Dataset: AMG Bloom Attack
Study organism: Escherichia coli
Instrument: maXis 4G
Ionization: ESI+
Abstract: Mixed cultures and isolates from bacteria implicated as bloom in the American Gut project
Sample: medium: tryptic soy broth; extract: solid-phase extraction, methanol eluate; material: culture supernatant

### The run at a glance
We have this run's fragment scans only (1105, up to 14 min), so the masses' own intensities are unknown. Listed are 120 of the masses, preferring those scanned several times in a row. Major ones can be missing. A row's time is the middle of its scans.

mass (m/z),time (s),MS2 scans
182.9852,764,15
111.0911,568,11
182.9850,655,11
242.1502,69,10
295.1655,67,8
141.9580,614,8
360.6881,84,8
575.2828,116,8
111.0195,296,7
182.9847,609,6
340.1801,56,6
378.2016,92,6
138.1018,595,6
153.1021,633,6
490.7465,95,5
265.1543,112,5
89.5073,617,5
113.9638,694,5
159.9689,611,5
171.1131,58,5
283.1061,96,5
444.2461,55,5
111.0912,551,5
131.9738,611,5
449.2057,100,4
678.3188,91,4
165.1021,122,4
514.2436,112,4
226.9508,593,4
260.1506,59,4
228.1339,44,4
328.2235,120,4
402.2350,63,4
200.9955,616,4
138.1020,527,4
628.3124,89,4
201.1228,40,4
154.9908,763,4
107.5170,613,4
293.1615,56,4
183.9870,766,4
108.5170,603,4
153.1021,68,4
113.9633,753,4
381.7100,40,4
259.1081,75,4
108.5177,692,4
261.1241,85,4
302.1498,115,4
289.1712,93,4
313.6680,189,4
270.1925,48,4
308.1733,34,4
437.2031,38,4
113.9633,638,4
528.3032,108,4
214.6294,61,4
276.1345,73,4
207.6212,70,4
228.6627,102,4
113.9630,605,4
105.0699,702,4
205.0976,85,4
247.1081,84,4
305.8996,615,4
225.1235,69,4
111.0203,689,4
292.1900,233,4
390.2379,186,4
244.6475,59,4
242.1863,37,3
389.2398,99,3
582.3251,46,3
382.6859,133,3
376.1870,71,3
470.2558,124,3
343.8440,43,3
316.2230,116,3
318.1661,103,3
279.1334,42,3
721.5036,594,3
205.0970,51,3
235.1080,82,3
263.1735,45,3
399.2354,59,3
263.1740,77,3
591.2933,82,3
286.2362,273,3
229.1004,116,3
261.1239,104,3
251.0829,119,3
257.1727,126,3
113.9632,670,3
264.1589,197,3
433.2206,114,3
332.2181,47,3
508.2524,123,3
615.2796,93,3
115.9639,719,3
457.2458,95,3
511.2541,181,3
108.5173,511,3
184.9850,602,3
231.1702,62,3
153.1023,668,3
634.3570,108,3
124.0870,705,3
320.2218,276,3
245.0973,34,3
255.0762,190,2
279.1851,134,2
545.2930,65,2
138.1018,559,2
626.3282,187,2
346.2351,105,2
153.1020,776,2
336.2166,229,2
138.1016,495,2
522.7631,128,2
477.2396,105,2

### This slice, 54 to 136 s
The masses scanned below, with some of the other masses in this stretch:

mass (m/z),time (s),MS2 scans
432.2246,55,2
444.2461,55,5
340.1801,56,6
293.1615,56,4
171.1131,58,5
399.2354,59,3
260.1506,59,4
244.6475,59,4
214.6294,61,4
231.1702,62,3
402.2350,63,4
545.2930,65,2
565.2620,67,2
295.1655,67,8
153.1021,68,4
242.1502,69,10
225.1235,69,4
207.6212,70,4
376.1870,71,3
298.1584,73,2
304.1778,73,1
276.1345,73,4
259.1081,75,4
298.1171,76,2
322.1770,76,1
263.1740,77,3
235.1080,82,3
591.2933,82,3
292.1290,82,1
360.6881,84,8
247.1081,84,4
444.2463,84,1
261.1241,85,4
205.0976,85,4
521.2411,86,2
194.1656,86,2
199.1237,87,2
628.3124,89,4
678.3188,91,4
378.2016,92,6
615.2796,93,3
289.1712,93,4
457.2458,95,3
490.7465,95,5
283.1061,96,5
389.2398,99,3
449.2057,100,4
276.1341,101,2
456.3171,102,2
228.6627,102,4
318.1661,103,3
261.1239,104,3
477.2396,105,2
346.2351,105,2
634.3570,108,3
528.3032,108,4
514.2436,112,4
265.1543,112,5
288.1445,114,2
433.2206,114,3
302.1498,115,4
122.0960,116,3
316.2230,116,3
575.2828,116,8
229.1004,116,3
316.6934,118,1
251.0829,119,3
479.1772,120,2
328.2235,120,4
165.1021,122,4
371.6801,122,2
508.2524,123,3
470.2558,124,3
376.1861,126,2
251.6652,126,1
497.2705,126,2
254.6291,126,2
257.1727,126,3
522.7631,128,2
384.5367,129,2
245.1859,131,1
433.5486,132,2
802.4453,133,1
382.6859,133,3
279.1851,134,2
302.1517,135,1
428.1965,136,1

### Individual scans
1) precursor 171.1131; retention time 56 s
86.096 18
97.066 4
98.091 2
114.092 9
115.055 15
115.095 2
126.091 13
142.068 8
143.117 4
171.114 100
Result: C8H15N2O2+; most likely C8H14N2O2 as [M+H]+. No structure assigned. This scan alone may not settle the call. Estimated probability 0.92.
Possible structures for C8H14N2O2 [M+H]+ (probability):
3,3-diethylpiperazine-2,5-dione, CCC1(CC)NC(=O)CNC1=O 0.17
3-(2-methylpropyl)piperazine-2,5-dione, CC(C)CC1NC(=O)CNC1=O 0.09
CCC(C)C1NC(=O)CNC1=O 0.05
3,3-diethylpiperazine-2,6-dione, CCC1(CC)NCC(=O)NC1=O 0.03
not listed 0.66
Peak formulas, by exact mass:
86.096 = C5H12N+
97.066 = C6H9O+
114.092 = C6H12NO+
126.091 = C7H12NO+
143.117 = C7H15N2O+
171.114 = precursor

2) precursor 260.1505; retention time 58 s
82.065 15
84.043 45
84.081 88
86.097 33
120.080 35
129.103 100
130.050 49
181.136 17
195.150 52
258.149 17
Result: Best ion formula, uncertain: C12H22NO5+. The call may need more than this one scan. Estimated probability 0.81.
Peak formulas, by exact mass:
82.065 = C5H8N+
84.043 = C4H6NO+
84.081 = C5H10N+
86.097 = C5H12N+
120.080 = C8H10N+
130.050 = C5H8NO3+

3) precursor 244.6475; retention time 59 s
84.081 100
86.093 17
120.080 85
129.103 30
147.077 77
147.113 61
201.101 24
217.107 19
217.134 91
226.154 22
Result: No annotation.

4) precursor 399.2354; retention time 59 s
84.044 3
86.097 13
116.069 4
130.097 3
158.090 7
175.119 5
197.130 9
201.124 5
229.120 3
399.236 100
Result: C17H31N6O5+; most likely C17H30N6O5 as [M+H]+. No structure assigned. Estimated probability 0.88.
Possible structures for C17H30N6O5 [M+H]+ (probability):
CC(C)CC(NC(=O)C1CCC(=O)N1)C(=O)NC(CCCN=C(N)N)C(=O)O 0.13
Pyroglutamylisoleucylarginine, CCC(C)C(NC(=O)C1CCC(=O)N1)C(=O)NC(CCCN=C(N)N)C(=O)O 0.08
not listed 0.79
Peak formulas, by exact mass:
84.044 = C4H6NO+
86.097 = C5H12N+
116.069 = C5H10NO2+
130.097 = C5H12N3O+
175.119 = C6H15N4O2+
201.124 = C9H17N2O3+
399.236 = precursor

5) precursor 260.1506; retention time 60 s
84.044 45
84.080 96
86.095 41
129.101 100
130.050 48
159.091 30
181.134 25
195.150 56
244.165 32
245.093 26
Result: Best ion formula, uncertain: C12H22NO5+. The call may need more than this one scan. Much of the strong signal is not assigned to this ion.

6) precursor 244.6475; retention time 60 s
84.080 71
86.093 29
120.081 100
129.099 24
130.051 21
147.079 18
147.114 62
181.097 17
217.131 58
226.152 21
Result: No confident match or formula.

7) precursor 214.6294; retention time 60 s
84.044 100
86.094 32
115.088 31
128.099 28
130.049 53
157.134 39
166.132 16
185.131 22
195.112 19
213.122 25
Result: No annotation.

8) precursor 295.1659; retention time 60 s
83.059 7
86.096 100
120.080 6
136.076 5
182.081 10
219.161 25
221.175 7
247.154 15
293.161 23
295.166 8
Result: [M+H]+ of C15H22N2O4; probably H-Leu-Tyr-OH, CC(C)CC(N)C(=O)NC(Cc1ccc(O)cc1)C(=O)O or a near isomer. Estimated probability 0.80.
Possible structures for C15H22N2O4 [M+H]+ (probability):
H-Leu-Tyr-OH, CC(C)CC(N)C(=O)NC(Cc1ccc(O)cc1)C(=O)O 0.24
Ile-Tyr, CCC(C)C(N)C(=O)NC(Cc1ccc(O)cc1)C(=O)O 0.08
not listed 0.68
Peak formulas, by exact mass:
83.059 = C4H7N2+
86.096 = C5H12N+
120.080 = C8H10N+
136.076 = C8H10NO+
182.081 = C9H12NO3+

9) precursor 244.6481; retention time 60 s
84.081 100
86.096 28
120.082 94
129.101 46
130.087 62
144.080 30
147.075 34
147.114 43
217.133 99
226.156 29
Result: Not annotated.

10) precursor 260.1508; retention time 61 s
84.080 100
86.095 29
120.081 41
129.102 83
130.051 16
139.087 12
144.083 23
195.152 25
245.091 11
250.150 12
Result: Best ion formula, uncertain: C12H22NO5+. The call may need more than this one scan.

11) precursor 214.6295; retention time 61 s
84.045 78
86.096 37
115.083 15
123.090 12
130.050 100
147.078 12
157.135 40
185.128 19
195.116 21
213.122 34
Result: Not annotated.

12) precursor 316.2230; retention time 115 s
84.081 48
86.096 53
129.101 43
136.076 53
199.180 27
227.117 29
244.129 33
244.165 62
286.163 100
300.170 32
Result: C15H30N3O4+; most likely C15H29N3O4 as [M+H]+. No structure assigned. Estimated probability 0.95.
Peak formulas, by exact mass:
84.081 = C5H10N+
86.096 = C5H12N+
129.101 = C6H13N2O+
136.076 = C8H10NO+
199.180 = C11H23N2O+
244.129 = C10H18N3O4+
244.165 = C11H22N3O3+

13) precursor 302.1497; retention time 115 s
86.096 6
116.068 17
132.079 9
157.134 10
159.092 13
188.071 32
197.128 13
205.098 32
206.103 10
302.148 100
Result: Best ion formula, uncertain: C16H20N3O3+. Estimated probability 0.59.
Possible structures for C16H19N3O3 [M+H]+ (probability):
prolyltryptophan, O=C(O)C(Cc1c[nH]c2ccccc12)NC(=O)C1CCCN1 0.21
not listed 0.79
Peak formulas, by exact mass:
86.096 = C5H12N+
132.079 = C9H10N+
159.092 = C10H11N2+
188.071 = C11H10NO2+
197.128 = C10H17N2O2+
205.098 = C11H13N2O2+
302.148 = precursor

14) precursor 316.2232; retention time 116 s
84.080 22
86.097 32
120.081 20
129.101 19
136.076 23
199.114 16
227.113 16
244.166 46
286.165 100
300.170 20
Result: C15H30N3O4+; most likely C15H29N3O4 as [M+H]+. No structure assigned. Estimated probability 0.97.
Peak formulas, by exact mass:
84.080 = C5H10N+
86.097 = C5H12N+
120.081 = C8H10N+
129.101 = C6H13N2O+
136.076 = C8H10NO+
244.166 = C11H22N3O3+

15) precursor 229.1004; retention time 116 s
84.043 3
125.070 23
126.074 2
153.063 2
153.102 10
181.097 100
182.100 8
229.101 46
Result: [M+H]+ of C10H16N2O2S; a weak lead is cyclo(methionylpropyl), CSCCC1NC(=O)C2CCCN2C1=O or something close to it. Estimated probability 0.60.
Peak formulas, by exact mass:
125.070 = C6H9N2O+
153.102 = C8H13N2O+
181.097 = C9H13N2O2+
229.101 = precursor

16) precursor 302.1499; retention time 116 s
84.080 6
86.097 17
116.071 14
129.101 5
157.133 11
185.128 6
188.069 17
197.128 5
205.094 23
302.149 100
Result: C16H20N3O3+; most likely C16H19N3O3 as [M+H]+. No structure assigned. Estimated probability 0.91.
Possible structures for C16H19N3O3 [M+H]+ (probability):
prolyltryptophan, O=C(O)C(Cc1c[nH]c2ccccc12)NC(=O)C1CCCN1 0.41
not listed 0.59
Peak formulas, by exact mass:
84.080 = C5H10N+
86.097 = C5H12N+
116.071 = C5H10NO2+
129.101 = C6H13N2O+
188.069 = C11H10NO2+
197.128 = C10H17N2O2+
302.149 = precursor

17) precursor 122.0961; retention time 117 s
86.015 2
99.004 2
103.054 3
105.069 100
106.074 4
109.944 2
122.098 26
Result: The ion is C8H12N+. This scan alone may not settle the call. Estimated probability 0.98.
Peak formulas, by exact mass:
105.069 = C8H9+
122.098 = precursor

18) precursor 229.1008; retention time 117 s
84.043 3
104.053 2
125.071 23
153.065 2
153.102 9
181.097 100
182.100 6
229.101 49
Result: [M+H]+ of C10H16N2O2S; a weak lead is cyclo(methionylpropyl), CSCCC1NC(=O)C2CCCN2C1=O or something close to it. Estimated probability 0.60.
Peak formulas, by exact mass:
125.071 = C6H9N2O+
153.102 = C8H13N2O+
181.097 = C9H13N2O2+
229.101 = precursor

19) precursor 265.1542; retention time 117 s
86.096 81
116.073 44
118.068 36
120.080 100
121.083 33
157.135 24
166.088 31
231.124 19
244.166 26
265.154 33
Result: C14H21N2O3+; most likely C14H20N2O3 as [M+H]+. No structure assigned.

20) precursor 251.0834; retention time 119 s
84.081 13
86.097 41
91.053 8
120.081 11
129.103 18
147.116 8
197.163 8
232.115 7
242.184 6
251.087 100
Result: Comes out with scan 15, and together they fit one molecule, C10H16N2O2S, as [M+H]+ there and [M+Na]+ here. Without that clue: Candidate ion formulas, none certain: C12H15N2O2S+, score 0.21. Low-mass fragments fit 120.081 C8H10N+, 86.097 C5H12N+, 84.081 C5H10N+.

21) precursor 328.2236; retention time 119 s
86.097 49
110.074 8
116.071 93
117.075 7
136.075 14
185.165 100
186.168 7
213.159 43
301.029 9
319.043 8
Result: C16H30N3O4+; most likely C16H29N3O4 as [M+H]+. No structure assigned. Estimated probability 0.95. Class: Carboxylic acids and derivatives.
Possible structures for C16H29N3O4 [M+H]+ (probability):
Val-Leu-Pro, CC(C)CC(NC(=O)C(N)C(C)C)C(=O)N1CCCC1C(=O)O 0.29
Val-Ile-Pro, CCC(C)C(NC(=O)C(N)C(C)C)C(=O)N1CCCC1C(=O)O 0.14
Ile-Val-Pro, CCC(C)C(N)C(=O)NC(C(=O)N1CCCC1C(=O)O)C(C)C 0.06
Leu-Val-Pro, CC(C)CC(N)C(=O)NC(C(=O)N1CCCC1C(=O)O)C(C)C 0.05
not listed 0.46
Peak formulas, by exact mass:
86.097 = C5H12N+
116.071 = C5H10NO2+
136.075 = C8H10NO+
185.165 = C10H21N2O+
213.159 = C11H21N2O2+

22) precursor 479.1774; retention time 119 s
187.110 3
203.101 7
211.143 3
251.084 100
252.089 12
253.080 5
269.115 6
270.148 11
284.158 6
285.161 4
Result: Appears at about the same time as scan 15, and together they fit one molecule, C10H16N2O2S, as [M+H]+ there and [2M+Na]+ here. That would make the ion C20H32N4NaO4S2+.

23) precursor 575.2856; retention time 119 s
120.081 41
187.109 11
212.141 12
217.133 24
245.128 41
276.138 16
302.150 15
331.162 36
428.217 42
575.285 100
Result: [M+H]+ of C27H38N6O8; probably NC(=O)CCC(NC(=O)C1CCCN1C(=O)C1CCCN1C(=O)C(N)Cc1ccccc1)C(=O)NC(CO)C(=O)O or a near isomer. Estimated probability 0.73.
Peak formulas, by exact mass:
120.081 = C8H10N+
187.109 = C8H15N2O3+
212.141 = C15H18N+
217.133 = C13H17N2O+
245.128 = C14H17N2O2+
276.138 = C19H18NO+
302.150 = C16H20N3O3+
575.285 = precursor

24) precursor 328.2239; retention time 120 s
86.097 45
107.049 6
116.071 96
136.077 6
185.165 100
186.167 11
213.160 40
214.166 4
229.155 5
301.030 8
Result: C16H30N3O4+; most likely C16H29N3O4 as [M+H]+. No structure assigned. Estimated probability 0.96.
Possible structures for C16H29N3O4 [M+H]+ (probability):
Ile-Val-Pro, CCC(C)C(N)C(=O)NC(C(=O)N1CCCC1C(=O)O)C(C)C 0.10
Val-Ile-Pro, CCC(C)C(NC(=O)C(N)C(C)C)C(=O)N1CCCC1C(=O)O 0.08
Leu-Val-Pro, CC(C)CC(N)C(=O)NC(C(=O)N1CCCC1C(=O)O)C(C)C 0.06
Val-Leu-Pro, CC(C)CC(NC(=O)C(N)C(C)C)C(=O)N1CCCC1C(=O)O 0.04
not listed 0.72
Peak formulas, by exact mass:
86.097 = C5H12N+
107.049 = C7H7O+
116.071 = C5H10NO2+
136.077 = C8H10NO+
185.165 = C10H21N2O+
213.160 = C11H21N2O2+
229.155 = C11H21N2O3+

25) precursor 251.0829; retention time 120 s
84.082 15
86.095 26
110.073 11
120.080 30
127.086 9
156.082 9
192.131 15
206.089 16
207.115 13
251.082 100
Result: Comes out with scan 15, and the two masses fit one molecule, C10H16N2O2S, as [M+H]+ there and [M+Na]+ here. That would make the ion C10H16N2NaO2S+.

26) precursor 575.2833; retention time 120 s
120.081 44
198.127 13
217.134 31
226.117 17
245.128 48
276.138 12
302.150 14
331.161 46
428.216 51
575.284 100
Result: [M+H]+ of C27H38N6O8; probably NC(=O)CCC(NC(=O)C1CCCN1C(=O)C1CCCN1C(=O)C(N)Cc1ccccc1)C(=O)NC(CO)C(=O)O or a near isomer. Estimated probability 0.74. Class: Polypeptides.
Peak formulas, by exact mass:
120.081 = C8H10N+
198.127 = C14H16N+
217.134 = C13H17N2O+
226.117 = C10H16N3O3+
245.128 = C14H17N2O2+
276.138 = C19H18NO+
302.150 = C16H20N3O3+
575.284 = precursor

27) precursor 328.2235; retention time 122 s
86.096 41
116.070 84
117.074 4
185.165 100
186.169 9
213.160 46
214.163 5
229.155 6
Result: C16H30N3O4+; most likely C16H29N3O4 as [M+H]+. No structure assigned. Estimated probability 0.98.
Possible structures for C16H29N3O4 [M+H]+ (probability):
Ile-Val-Pro, CCC(C)C(N)C(=O)NC(C(=O)N1CCCC1C(=O)O)C(C)C 0.10
Val-Ile-Pro, CCC(C)C(NC(=O)C(N)C(C)C)C(=O)N1CCCC1C(=O)O 0.08
Leu-Val-Pro, CC(C)CC(N)C(=O)NC(C(=O)N1CCCC1C(=O)O)C(C)C 0.06
Val-Leu-Pro, CC(C)CC(NC(=O)C(N)C(C)C)C(=O)N1CCCC1C(=O)O 0.04
not listed 0.72
Peak formulas, by exact mass:
86.096 = C5H12N+
116.070 = C5H10NO2+
185.165 = C10H21N2O+
213.160 = C11H21N2O2+
229.155 = C11H21N2O3+

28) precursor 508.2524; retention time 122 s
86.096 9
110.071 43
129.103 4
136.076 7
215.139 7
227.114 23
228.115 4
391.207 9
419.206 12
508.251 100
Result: C22H34N7O7+; most likely C22H33N7O7 as [M+H]+. No structure assigned. Estimated probability 0.89.
Possible structures for C22H33N7O7 [M+H]+ (probability):
CCC(C)C(NC(=O)CNC(=O)C1CCC(=O)N1)C(=O)NC(Cc1cnc[nH]1)C(=O)NC(C)C(=O)O (in silico) 0.21
not listed 0.79
Peak formulas, by exact mass:
86.096 = C5H12N+
110.071 = C5H8N3+
129.103 = C6H13N2O+
136.076 = C8H10NO+
215.139 = C10H19N2O3+
391.207 = C18H27N6O4+
508.251 = precursor

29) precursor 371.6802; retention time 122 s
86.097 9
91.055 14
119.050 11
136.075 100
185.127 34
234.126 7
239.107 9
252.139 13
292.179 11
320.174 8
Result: Low-mass fragments fit 86.097 C5H12N+.

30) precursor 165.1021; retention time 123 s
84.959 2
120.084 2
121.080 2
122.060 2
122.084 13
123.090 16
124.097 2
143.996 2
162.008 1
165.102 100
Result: C9H13N2O+; most likely C9H12N2O as [M+H]+. No structure assigned. This scan alone may not settle the call. Estimated probability 0.91.
Peak formulas, by exact mass:
122.060 = C7H8NO+
123.090 = C7H11N2+
165.102 = precursor

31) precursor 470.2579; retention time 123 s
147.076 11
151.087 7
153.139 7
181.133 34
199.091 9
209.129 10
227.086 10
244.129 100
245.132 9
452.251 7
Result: Best ion formula, uncertain: C21H36N5O7+. This ion alone may not settle the call. Estimated probability 0.62.
Peak formulas, by exact mass:
147.076 = C5H11N2O3+
151.087 = C8H11N2O+
153.139 = C9H17N2+
181.133 = C10H17N2O+
199.091 = C5H15N2O6+
209.129 = C11H17N2O2+
244.129 = C10H18N3O4+
452.251 = C21H34N5O6+

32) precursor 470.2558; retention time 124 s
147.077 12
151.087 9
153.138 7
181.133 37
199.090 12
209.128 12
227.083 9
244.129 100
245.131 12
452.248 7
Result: Best ion formula, uncertain: C21H36N5O7+. This ion alone may not settle the call. Estimated probability 0.56.
Peak formulas, by exact mass:
147.077 = C5H11N2O3+
151.087 = C8H11N2O+
153.138 = C9H17N2+
181.133 = C10H17N2O+
209.128 = C11H17N2O2+
244.129 = C10H18N3O4+
452.248 = C21H34N5O6+

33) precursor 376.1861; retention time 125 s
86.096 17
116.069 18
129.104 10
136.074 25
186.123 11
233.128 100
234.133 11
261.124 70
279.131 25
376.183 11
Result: [M+H]+ of C19H25N3O5; probably Pro-Tyr-Pro, O=C(NC(Cc1ccc(O)cc1)C(=O)N1CCCC1C(=O)O)C1CCCN1 or a near isomer. Estimated probability 0.70.
Peak formulas, by exact mass:
86.096 = C5H12N+
116.069 = C5H10NO2+
136.074 = C8H10NO+
186.123 = C8H16N3O2+
233.128 = C13H17N2O2+
261.124 = C14H17N2O3+
279.131 = C14H19N2O4+
376.183 = precursor

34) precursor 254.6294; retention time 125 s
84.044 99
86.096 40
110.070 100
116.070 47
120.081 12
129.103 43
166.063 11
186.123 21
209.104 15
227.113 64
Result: Not annotated.

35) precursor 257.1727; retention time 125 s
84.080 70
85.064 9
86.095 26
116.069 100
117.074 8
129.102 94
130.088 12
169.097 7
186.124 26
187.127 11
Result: Low-mass fragments fit 86.095 C5H12N+, 84.080 C5H10N+.

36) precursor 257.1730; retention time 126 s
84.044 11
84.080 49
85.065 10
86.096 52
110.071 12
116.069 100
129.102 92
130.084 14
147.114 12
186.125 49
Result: Low-mass fragments fit 86.096 C5H12N+, 84.080 C5H10N+.

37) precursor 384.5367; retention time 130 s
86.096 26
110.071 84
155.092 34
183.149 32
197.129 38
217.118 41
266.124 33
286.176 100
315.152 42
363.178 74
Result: Low-mass fragments fit 86.096 C5H12N+.

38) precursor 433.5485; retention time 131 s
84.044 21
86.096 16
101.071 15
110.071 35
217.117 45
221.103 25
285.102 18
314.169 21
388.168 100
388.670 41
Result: Low-mass fragments fit 101.071 C4H9N2O+, 86.096 C5H12N+.

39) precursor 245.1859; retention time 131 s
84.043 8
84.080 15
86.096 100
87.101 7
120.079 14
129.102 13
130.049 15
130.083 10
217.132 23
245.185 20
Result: C12H25N2O3+; most likely C12H24N2O3 as [M+H]+. No structure assigned. This scan alone may not settle the call. Estimated probability 0.77.
Peak formulas, by exact mass:
84.043 = C4H6NO+
84.080 = C5H10N+
86.096 = C5H12N+
120.079 = C8H10N+
129.102 = C6H13N2O+
130.049 = C5H8NO3+
245.185 = precursor

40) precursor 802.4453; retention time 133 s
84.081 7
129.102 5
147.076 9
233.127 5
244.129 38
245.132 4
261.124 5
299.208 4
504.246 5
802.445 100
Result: [M+H]+ of C38H59N9O10; a weak lead is CC(NC(=O)C(N)CCCCN)C(=O)NC(C(=O)N1CCCC1C(=O)NC(Cc1ccc(O)cc1)C(=O)N1CCCC1C(=O)NC(CCC(N)=O)C(=O)O)C(C)C or something close to it. Estimated probability 0.56. Class: Carboxylic acids and derivatives.
Peak formulas, by exact mass:
84.081 = C5H10N+
129.102 = C6H13N2O+
147.076 = C5H11N2O3+
299.208 = C14H27N4O3+
802.445 = precursor

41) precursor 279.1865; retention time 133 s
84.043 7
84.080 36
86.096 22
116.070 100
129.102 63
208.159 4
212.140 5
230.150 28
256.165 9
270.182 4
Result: Low-mass fragments fit 116.070 C5H10NO2+, 86.096 C5H12N+, 84.080 C5H10N+.

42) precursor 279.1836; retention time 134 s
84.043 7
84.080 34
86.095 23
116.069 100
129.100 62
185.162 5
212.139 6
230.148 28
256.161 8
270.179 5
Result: Low-mass fragments fit 116.069 C5H10NO2+, 86.095 C5H12N+, 84.080 C5H10N+.

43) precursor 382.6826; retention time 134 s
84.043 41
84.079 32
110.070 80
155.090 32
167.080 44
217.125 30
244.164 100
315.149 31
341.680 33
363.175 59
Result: Low-mass fragments fit 84.079 C5H10N+.

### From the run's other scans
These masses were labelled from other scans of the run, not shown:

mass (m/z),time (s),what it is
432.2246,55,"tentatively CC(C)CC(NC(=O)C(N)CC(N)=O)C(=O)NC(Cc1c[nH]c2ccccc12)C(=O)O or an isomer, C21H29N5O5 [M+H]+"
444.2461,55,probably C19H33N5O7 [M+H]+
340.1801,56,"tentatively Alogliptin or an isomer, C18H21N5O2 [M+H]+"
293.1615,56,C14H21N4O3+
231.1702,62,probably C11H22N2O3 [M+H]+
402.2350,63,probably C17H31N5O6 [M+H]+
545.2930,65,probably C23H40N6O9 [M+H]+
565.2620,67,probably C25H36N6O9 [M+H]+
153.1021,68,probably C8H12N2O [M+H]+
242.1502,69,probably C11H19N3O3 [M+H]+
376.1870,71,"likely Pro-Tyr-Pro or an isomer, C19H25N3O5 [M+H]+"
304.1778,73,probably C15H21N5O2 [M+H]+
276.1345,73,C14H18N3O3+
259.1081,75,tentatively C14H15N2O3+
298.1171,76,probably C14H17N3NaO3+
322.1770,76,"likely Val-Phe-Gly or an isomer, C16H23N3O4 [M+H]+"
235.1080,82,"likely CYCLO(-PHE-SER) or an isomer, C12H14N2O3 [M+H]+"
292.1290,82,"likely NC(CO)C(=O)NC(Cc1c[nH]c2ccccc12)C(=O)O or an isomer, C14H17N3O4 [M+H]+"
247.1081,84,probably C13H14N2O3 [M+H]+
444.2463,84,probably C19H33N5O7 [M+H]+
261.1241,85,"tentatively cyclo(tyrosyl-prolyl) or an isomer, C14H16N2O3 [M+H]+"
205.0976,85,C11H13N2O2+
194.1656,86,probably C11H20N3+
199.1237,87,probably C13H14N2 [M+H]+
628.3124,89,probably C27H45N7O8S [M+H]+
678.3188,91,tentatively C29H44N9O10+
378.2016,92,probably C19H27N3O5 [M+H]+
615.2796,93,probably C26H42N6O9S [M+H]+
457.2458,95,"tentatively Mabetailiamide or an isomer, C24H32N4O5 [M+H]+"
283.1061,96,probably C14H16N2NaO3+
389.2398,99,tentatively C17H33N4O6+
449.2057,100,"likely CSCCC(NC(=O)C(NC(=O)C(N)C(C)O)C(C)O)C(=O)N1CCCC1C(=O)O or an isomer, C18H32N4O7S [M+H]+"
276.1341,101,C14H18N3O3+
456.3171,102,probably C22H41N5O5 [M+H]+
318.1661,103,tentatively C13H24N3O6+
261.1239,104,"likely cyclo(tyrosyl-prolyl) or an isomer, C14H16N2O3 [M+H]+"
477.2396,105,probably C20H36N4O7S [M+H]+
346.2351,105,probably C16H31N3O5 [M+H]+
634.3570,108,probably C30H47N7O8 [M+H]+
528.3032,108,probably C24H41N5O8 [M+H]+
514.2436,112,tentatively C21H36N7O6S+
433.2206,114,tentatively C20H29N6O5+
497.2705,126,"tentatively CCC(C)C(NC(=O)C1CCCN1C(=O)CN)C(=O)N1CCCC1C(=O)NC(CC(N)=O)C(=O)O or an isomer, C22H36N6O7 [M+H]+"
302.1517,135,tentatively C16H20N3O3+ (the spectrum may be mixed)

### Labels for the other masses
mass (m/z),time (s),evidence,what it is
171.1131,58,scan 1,probably C8H14N2O2 [M+H]+
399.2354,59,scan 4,probably C17H30N6O5 [M+H]+
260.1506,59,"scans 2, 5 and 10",tentatively C12H22NO5+
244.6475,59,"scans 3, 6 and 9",unassigned
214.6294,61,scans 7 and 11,unassigned
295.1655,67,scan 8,"likely H-Leu-Tyr-OH or an isomer, C15H22N2O4 [M+H]+"
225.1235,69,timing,probably [M+H-NH3]+ of the molecule that gives 242.1502 (C11H19N3O3)
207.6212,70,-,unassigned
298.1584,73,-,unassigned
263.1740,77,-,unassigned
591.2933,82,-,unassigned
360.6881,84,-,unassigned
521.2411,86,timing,probably [2M+H]+ of the molecule that gives 261.1241 (tentatively cyclo(tyrosyl-prolyl) or an isomer)
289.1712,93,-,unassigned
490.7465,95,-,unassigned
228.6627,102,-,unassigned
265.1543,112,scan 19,probably C14H20N2O3 [M+H]+
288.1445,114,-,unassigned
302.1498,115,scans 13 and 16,probably C16H19N3O3 [M+H]+
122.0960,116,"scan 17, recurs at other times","probably C8H12N+ (perhaps background, or a peak's tail)"
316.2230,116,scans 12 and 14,probably C15H29N3O4 [M+H]+
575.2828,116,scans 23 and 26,"likely NC(=O)CCC(NC(=O)C1CCCN1C(=O)C1CCCN1C(=O)C(N)Cc1ccccc1)C(=O)NC(CO)C(=O)O or an isomer, C27H38N6O8 [M+H]+"
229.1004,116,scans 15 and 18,"tentatively cyclo(methionylpropyl) or an isomer, C10H16N2O2S [M+H]+"
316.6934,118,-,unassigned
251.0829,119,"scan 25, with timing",probably [M+Na]+ of the molecule that gives 229.1004 (tentatively cyclo(methionylpropyl) or an isomer)
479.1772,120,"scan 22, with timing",probably [2M+Na]+ of the molecule that gives 229.1004 (tentatively cyclo(methionylpropyl) or an isomer)
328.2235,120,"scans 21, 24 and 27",probably C16H29N3O4 [M+H]+
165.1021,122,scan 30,probably C9H12N2O [M+H]+
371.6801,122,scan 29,unassigned
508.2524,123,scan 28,probably C22H33N7O7 [M+H]+
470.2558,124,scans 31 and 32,tentatively C21H36N5O7+
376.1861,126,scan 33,"likely Pro-Tyr-Pro or an isomer, C19H25N3O5 [M+H]+"
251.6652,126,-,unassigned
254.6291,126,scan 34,unassigned
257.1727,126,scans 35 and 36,unassigned
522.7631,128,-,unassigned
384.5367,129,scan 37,unassigned
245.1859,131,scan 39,probably C12H24N2O3 [M+H]+
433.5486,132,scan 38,unassigned
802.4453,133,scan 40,"tentatively CC(NC(=O)C(N)CCCCN)C(=O)NC(C(=O)N1CCCC1C(=O)NC(Cc1ccc(O)cc1)C(=O)N1CCCC1C(=O)NC(CCC(N)=O)C(=O)O)C(C)C or an isomer, C38H59N9O10 [M+H]+"
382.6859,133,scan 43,unassigned
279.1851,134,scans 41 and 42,unassigned
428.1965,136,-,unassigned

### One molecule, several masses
- At 69 s, 2 masses probably come from one molecule, C11H19N3O3: 242.1502 [M+H]+ and 225.1235 [M+H-NH3]+.
- At 85 s, 2 masses probably come from one molecule, tentatively cyclo(tyrosyl-prolyl) or an isomer (C14H16N2O3): 261.1241 [M+H]+ and 521.2411 [2M+H]+.
- At 116 s, 3 masses probably come from one molecule, tentatively cyclo(methionylpropyl) or an isomer (C10H16N2O2S): 229.1004 [M+H]+, 251.0829 [M+Na]+ and 479.1772 [2M+Na]+.